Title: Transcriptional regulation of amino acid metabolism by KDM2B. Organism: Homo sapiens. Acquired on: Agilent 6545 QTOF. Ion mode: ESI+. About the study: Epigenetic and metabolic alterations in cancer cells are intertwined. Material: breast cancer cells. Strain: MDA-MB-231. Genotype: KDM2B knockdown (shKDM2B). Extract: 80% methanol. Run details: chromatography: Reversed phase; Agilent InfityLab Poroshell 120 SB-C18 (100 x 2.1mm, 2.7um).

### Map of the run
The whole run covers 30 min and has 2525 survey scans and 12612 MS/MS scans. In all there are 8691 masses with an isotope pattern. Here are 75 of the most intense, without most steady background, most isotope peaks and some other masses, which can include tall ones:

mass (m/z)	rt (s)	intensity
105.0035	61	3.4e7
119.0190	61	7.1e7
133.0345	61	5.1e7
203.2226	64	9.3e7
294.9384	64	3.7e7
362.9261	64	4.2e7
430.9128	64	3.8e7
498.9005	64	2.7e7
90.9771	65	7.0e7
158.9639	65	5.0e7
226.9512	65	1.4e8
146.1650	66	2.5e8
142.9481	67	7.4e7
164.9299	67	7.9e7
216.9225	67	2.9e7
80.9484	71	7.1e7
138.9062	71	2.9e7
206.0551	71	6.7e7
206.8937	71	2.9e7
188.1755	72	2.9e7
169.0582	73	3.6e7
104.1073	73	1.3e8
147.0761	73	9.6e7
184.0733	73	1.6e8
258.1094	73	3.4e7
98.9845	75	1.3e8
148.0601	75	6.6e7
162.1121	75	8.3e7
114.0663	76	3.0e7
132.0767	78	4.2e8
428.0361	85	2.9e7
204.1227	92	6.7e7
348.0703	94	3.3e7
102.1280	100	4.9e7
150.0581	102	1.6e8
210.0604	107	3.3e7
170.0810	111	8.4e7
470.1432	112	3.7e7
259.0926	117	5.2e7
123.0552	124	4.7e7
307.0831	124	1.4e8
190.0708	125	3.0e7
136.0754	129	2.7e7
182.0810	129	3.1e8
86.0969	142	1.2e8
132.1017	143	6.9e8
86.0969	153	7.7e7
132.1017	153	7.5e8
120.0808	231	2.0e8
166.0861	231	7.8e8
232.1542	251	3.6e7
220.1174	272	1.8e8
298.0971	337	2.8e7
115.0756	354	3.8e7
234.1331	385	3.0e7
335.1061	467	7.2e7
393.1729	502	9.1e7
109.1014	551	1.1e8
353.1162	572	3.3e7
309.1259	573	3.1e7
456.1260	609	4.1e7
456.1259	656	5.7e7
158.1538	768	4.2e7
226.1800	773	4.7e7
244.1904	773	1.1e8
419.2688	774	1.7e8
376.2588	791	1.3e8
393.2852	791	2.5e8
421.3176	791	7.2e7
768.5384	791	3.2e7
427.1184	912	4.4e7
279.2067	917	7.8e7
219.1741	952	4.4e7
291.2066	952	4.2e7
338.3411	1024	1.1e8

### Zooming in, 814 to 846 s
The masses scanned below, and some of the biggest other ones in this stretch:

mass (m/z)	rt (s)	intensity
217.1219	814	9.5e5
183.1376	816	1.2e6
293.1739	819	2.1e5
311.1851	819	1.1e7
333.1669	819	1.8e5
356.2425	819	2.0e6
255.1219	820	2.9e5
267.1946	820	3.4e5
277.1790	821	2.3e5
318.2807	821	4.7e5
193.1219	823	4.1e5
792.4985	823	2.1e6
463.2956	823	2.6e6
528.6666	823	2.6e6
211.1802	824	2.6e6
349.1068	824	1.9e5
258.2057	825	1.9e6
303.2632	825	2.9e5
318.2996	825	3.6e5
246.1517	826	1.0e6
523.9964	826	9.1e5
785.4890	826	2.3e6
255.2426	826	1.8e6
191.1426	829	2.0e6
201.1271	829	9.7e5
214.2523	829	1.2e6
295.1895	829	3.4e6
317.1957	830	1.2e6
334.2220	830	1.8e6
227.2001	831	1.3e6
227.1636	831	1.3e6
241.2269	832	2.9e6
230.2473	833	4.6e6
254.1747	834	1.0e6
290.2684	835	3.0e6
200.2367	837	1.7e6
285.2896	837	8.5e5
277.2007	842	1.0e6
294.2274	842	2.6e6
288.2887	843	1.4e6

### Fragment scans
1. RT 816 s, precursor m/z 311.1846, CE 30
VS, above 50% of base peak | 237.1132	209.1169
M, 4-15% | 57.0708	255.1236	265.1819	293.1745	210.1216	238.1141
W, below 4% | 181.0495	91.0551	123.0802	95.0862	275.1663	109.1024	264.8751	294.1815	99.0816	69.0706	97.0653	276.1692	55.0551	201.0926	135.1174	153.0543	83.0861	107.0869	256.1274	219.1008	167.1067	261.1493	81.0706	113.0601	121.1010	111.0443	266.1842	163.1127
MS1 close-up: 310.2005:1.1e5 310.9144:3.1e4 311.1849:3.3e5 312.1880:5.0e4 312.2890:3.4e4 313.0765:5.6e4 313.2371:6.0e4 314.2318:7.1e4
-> Likely formula C17H26O5 ([M+H]+, ion C17H27O5+). Estimated probability 0.80.
Assigned peaks:
- 255.1236 = C13H19O5+ (C4H8 lost)
- 237.1132 = C13H17O4+ (C4H10O lost)
- 57.0708 = C4H9+

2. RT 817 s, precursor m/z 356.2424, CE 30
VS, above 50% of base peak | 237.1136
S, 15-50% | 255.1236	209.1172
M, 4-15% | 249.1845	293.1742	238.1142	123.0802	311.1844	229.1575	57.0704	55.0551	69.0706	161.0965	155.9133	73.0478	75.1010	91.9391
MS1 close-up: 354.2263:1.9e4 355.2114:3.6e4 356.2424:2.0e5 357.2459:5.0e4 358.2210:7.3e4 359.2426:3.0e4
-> Best ion formula, uncertain: C19H34NO5+. This spectrum alone may not be enough to confirm it. Some main peaks are unassigned, so the spectrum may be mixed.

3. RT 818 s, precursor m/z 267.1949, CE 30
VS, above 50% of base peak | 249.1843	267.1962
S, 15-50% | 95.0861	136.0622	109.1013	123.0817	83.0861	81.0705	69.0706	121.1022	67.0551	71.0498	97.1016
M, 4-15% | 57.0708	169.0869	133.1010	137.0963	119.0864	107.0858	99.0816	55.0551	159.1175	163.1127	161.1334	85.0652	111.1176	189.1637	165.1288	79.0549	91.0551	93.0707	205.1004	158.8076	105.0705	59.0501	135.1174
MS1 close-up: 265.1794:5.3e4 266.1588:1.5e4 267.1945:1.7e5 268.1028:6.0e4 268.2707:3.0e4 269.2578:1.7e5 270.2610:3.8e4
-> Composition C16H27O3+; not identified further. Estimated probability 1.00.
Assigned peaks:
- 267.1962 = C16H27O3+ precursor
- 189.1637 = C14H21+ (C2H6O3 lost)
- 169.0869 = C9H13O3+ (C7H14 lost)
- 165.1288 = C11H17O+
- 163.1127 = C11H15O+
- 161.1334 = C12H17+
- 137.0963 = C9H13O+
- 135.1174 = C10H15+
- 133.1010 = C10H13+
- 123.0817 = C8H11O+
- 121.1022 = C9H13+
- 119.0864 = C9H11+
- 111.1176 = C8H15+
- 109.1013 = C8H13+
- 107.0858 = C8H11+
- 105.0705 = C8H9+
- 99.0816 = C6H11O+
- 97.1016 = C7H13+
- 95.0861 = C7H11+
- 93.0707 = C7H9+
- 91.0551 = C7H7+
- 85.0652 = C5H9O+
- 83.0861 = C6H11+
- 81.0705 = C6H9+
- 79.0549 = C6H7+
- 71.0498 = C4H7O+
- 69.0706 = C5H9+
- 67.0551 = C5H7+
- 59.0501 = C3H7O+
- 57.0708 = C4H9+
- 55.0551 = C4H7+

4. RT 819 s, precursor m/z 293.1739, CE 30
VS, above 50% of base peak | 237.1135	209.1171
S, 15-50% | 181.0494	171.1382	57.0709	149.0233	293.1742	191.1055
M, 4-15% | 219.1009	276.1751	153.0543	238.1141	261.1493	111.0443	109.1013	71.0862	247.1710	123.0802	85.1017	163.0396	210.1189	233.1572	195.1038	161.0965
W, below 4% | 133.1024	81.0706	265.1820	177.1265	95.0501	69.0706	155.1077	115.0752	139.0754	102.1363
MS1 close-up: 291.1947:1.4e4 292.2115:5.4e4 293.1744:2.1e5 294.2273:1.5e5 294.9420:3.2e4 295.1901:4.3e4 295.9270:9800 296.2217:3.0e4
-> Likely formula C17H24O4 ([M+H]+, ion C17H25O4+). This scan alone may not settle the call. Estimated probability 0.78.
Assigned peaks:
- 293.1742 = C17H25O4+ precursor
- 261.1493 = C16H21O3+ (CH4O lost)
- 247.1710 = C16H23O2+ (CH2O2 lost)
- 237.1135 = C13H17O4+ (C4H8 lost)
- 209.1171 = C12H17O3+ (C5H8O lost)
- 181.0494 = C9H9O4+
- 171.1382 = C10H19O2+
- 163.0396 = C9H7O3+
- 161.0965 = C11H13O+
- 153.0543 = C8H9O3+
- 149.0233 = C8H5O3+
- 123.0802 = C8H11O+
- 111.0443 = C6H7O2+
- 109.1013 = C8H13+
- 85.1017 = C6H13+
- 71.0862 = C5H11+
- 57.0709 = C4H9+

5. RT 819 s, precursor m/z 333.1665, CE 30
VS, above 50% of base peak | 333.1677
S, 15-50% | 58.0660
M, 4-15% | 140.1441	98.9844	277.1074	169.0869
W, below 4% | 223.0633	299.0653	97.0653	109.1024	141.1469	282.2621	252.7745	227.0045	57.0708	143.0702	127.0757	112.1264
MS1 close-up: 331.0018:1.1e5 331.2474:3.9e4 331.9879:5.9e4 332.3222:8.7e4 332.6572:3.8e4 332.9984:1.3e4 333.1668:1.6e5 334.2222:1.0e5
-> Appears at about the same time as scan 1, and together they fit one molecule, C17H26O5, as [M+H]+ there and [M+Na]+ here. That would make the ion C17H26NaO5+.

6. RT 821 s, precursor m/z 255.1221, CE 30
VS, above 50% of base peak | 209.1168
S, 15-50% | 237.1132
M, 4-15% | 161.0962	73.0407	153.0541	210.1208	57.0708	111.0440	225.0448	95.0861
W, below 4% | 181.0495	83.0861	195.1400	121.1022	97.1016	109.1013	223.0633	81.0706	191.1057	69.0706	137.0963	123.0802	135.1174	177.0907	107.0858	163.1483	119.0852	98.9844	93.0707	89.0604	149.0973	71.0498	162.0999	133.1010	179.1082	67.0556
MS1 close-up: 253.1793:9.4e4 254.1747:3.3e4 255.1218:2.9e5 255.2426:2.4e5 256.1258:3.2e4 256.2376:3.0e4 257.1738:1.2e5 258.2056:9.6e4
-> Composition C13H19O5+; not identified further. This ion alone may not settle the call.

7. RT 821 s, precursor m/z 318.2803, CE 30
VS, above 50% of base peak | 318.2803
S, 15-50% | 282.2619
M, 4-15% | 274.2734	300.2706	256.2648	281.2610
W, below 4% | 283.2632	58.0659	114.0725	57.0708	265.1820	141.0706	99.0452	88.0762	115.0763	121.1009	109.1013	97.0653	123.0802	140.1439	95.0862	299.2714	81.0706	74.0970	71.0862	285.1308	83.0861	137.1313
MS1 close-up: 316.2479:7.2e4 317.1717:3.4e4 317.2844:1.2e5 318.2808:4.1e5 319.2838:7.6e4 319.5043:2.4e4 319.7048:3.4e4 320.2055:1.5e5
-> Mass differences fit H2O to 300.2706, 2 H2O to 282.2619.

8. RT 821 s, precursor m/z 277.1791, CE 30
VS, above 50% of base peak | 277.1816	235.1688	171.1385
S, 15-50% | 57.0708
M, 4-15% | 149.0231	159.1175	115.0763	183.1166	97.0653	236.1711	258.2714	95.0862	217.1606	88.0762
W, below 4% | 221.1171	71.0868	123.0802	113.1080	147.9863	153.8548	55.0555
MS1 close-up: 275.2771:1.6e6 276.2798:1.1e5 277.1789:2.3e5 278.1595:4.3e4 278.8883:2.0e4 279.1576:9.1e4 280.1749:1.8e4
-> Composition C17H25O3+; not identified further. Estimated probability 0.99.
Assigned peaks:
- 277.1816 = C17H25O3+ precursor
- 221.1171 = C13H17O3+ (C4H8 lost)
- 183.1166 = C14H15+
- 171.1385 = C10H19O2+
- 159.1175 = C12H15+
- 149.0231 = C8H5O3+
- 123.0802 = C8H11O+
- 115.0763 = C6H11O2+
- 97.0653 = C6H9O+
- 95.0862 = C7H11+
- 71.0868 = C5H11+
- 57.0708 = C4H9+
Ranked candidates for C17H24O3 [M+H]+:
- (2,6-ditert-butyl-4-formylphenyl) acetate, CC(=O)Oc1c(C(C)(C)C)cc(C=O)cc1C(C)(C)C, p=30%
- 3,5-Di-tert-butyl-4-hydroxycinnamic acid, (E)-, CC(C)(C)c1cc(C=CC(=O)O)cc(C(C)(C)C)c1O, p=4%
- (2,4-ditert-butyl-6-formylphenyl) acetate, CC(=O)Oc1c(C=O)cc(C(C)(C)C)cc1C(C)(C)C, p=3%
- 1-(3,5-ditert-butyl-4-hydroxyphenyl)propane-1,2-dione, CC(=O)C(=O)c1cc(C(C)(C)C)c(O)c(C(C)(C)C)c1, p=3%
- other, p=60%

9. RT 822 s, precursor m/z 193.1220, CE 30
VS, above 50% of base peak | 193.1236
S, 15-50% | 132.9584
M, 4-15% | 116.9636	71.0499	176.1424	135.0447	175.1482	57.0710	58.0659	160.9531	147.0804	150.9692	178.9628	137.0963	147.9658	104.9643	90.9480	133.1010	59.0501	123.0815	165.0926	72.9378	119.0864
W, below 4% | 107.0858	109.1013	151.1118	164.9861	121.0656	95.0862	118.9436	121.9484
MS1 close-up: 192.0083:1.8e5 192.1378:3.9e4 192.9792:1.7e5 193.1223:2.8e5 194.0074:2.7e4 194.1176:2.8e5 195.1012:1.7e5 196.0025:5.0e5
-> Likely formula C12H16O2 ([M+H]+, ion C12H17O2+).

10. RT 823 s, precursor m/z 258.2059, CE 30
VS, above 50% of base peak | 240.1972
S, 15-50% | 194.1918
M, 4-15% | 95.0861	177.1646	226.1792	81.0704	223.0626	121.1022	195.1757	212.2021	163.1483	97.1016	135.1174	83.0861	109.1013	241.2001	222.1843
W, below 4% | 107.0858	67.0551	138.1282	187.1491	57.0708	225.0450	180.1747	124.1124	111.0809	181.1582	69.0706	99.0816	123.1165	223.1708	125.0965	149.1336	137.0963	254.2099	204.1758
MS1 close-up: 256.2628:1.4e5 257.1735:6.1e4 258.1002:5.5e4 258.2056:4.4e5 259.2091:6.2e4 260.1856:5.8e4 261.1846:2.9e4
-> Likely formula C14H27NO3 ([M+H]+, ion C14H28NO3+). Estimated probability 0.96. Class: Fatty Acyls.
Assigned peaks:
- 240.1972 = C14H26NO2+ (H2O lost)
- 212.2021 = C13H26NO+ (CH2O2 lost)
- 195.1757 = C13H23O+ (CH5NO2 lost)
- 194.1918 = C13H24N+ (CH2O2 + H2O lost)
- 177.1646 = C13H21+
- 163.1483 = C12H19+
- 135.1174 = C10H15+
- 121.1022 = C9H13+
- 109.1013 = C8H13+
- 97.1016 = C7H13+
- 95.0861 = C7H11+
- 83.0861 = C6H11+
- 81.0704 = C6H9+
Ranked candidates for C14H27NO3 [M+H]+:
- 14-amino-14-oxotetradecanoic acid, NC(=O)CCCCCCCCCCCCC(=O)O (in silico), p=12%
- 14-amino-7-oxotetradecanoic acid, NCCCCCCCC(=O)CCCCCC(=O)O, p=6%
- other, p=82%

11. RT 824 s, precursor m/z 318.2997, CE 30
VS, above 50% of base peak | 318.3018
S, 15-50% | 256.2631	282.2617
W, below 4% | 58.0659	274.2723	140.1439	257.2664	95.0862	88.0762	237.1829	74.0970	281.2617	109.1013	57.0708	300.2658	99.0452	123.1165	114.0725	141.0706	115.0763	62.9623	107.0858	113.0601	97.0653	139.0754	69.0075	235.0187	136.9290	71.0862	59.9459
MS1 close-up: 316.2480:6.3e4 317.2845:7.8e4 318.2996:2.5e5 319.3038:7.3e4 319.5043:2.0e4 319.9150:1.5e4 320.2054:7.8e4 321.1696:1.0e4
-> Composition C18H40NO3+; not identified further.

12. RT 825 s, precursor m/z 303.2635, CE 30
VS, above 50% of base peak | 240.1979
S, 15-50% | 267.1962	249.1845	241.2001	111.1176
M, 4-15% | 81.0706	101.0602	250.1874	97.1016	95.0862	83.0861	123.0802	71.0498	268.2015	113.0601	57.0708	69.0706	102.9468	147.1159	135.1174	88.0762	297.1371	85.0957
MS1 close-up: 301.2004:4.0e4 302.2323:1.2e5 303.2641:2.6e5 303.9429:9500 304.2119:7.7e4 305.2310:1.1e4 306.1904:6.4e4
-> Low-mass fragments fit 111.1176 C8H15+, 101.0602 C5H9O2+, 97.1016 C7H13+, 95.0862 C7H11+, 88.0762 C4H10NO+, 83.0861 C6H11+, 81.0706 C6H9+, 71.0498 C4H7O+, 69.0706 C5H9+.

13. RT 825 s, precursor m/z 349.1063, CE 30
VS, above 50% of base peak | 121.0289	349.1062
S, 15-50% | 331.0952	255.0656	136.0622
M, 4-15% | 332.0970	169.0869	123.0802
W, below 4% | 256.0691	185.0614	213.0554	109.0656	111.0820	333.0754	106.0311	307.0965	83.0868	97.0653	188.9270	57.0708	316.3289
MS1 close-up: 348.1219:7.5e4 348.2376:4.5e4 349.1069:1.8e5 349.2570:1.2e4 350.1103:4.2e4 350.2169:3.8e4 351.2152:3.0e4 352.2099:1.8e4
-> Low-mass fragments fit 169.0869 C9H13O3+, 136.0622 C5H6N5+. Commonly read as 136.0622 (protonated adenine), though other structures fit.

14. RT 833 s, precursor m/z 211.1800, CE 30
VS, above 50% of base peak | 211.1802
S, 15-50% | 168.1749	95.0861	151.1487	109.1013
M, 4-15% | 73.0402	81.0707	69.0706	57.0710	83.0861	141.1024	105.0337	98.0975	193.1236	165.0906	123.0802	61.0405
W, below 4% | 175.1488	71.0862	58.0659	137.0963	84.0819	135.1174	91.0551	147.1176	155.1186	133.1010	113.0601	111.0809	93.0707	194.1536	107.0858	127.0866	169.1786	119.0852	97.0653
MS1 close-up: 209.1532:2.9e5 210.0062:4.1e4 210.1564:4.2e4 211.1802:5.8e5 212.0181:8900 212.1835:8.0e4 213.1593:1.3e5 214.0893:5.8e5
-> Likely formula C12H22N2O ([M+H]+, ion C12H23N2O+). Estimated probability 0.92.
Assigned peaks:
- 211.1802 = C12H23N2O+ precursor
- 168.1749 = C11H22N+ (HNCO lost)
- 155.1186 = C8H15N2O+ (C4H8 lost)
- 151.1487 = C11H19+ (CH4N2O lost)
- 147.1176 = C11H15+
- 141.1024 = C7H13N2O+ (C5H10 lost)
- 137.0963 = C9H13O+ (C3H10N2 lost)
- 135.1174 = C10H15+ (C2H8N2O lost)
- 133.1010 = C10H13+
- 127.0866 = C6H11N2O+ (C6H12 lost)
- 123.0802 = C8H11O+ (C4H12N2 lost)
- 119.0852 = C9H11+
- 111.0809 = C7H11O+
- 109.1013 = C8H13+
- 107.0858 = C8H11+
- 105.0337 = C7H5O+
- 98.0975 = C6H12N+
- 97.0653 = C6H9O+
- 95.0861 = C7H11+
- 93.0707 = C7H9+
- 91.0551 = C7H7+
- 84.0819 = C5H10N+
- 83.0861 = C6H11+
- 81.0707 = C6H9+
- 73.0402 = C2H5N2O+
- 71.0862 = C5H11+
- 69.0706 = C5H9+
- 58.0659 = C3H8N+
- 57.0710 = C4H9+

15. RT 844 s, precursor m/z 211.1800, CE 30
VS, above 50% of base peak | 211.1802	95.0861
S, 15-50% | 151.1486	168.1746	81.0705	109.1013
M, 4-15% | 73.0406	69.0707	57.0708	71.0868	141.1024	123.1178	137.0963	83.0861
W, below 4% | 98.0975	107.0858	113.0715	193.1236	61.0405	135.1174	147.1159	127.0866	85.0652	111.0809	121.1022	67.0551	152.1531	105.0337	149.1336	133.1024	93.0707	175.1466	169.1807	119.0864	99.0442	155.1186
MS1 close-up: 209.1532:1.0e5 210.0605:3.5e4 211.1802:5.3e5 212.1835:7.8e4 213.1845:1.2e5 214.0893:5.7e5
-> Likely formula C12H22N2O ([M+H]+, ion C12H23N2O+). Estimated probability 0.93.
Assigned peaks:
- 211.1802 = C12H23N2O+ precursor
- 168.1746 = C11H22N+ (HNCO lost)
- 151.1486 = C11H19+ (CH4N2O lost)
- 141.1024 = C7H13N2O+ (C5H10 lost)
- 137.0963 = C9H13O+ (C3H10N2 lost)
- 135.1174 = C10H15+ (C2H8N2O lost)
- 127.0866 = C6H11N2O+ (C6H12 lost)
- 123.1178 = C9H15+ (C3H8N2O lost)
- 113.0715 = C5H9N2O+ (C7H14 lost)
- 109.1013 = C8H13+
- 107.0858 = C8H11+
- 98.0975 = C6H12N+
- 95.0861 = C7H11+
- 83.0861 = C6H11+
- 81.0705 = C6H9+
- 73.0406 = C2H5N2O+
- 71.0868 = C5H11+
- 69.0707 = C5H9+
- 57.0708 = C4H9+

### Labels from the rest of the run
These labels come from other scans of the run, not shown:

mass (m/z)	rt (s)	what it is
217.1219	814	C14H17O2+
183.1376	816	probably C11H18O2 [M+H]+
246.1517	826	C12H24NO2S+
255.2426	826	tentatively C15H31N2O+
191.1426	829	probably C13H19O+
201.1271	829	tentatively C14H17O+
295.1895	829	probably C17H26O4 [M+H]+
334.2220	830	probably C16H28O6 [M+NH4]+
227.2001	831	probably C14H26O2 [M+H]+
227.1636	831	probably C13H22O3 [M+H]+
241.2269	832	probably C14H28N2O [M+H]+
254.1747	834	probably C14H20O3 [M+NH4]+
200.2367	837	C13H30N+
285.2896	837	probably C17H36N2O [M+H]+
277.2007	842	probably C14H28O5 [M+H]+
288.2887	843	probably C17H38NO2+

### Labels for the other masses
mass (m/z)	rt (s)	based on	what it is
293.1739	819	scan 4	probably C17H24O4 [M+H]+
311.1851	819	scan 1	probably C17H26O5 [M+H]+
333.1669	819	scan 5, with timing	probably [M+Na]+ of the molecule that gives 311.1851 (C17H26O5)
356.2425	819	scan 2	tentatively C19H34NO5+ (the spectrum may be mixed)
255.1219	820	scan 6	probably C13H19O5+
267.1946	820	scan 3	C16H27O3+
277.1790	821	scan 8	C17H25O3+
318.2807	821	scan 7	unknown
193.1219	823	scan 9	probably C12H16O2 [M+H]+
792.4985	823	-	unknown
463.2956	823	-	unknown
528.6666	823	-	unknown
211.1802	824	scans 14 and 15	probably C12H22N2O [M+H]+
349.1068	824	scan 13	unknown
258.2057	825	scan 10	probably C14H27NO3 [M+H]+
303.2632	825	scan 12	unknown
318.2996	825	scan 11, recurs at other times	probably C18H40NO3+ (perhaps background, or a peak's tail)
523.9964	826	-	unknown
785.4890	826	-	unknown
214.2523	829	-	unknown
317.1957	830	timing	probably [M+H]+ of the molecule that gives 334.2220 (C16H28O6)
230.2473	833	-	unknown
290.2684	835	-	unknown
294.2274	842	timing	probably [M+NH4]+ of the molecule that gives 277.2007 (C14H28O5)

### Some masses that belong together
- At 819 s, 2 masses probably come from one molecule, C17H26O5: 311.1851 [M+H]+ and 333.1669 [M+Na]+.
- At 830 s, 2 masses probably come from one molecule, C16H28O6: 334.2220 [M+NH4]+ and 317.1957 [M+H]+.
- At 842 s, 2 masses probably come from one molecule, C14H28O5: 277.2007 [M+H]+ and 294.2274 [M+NH4]+.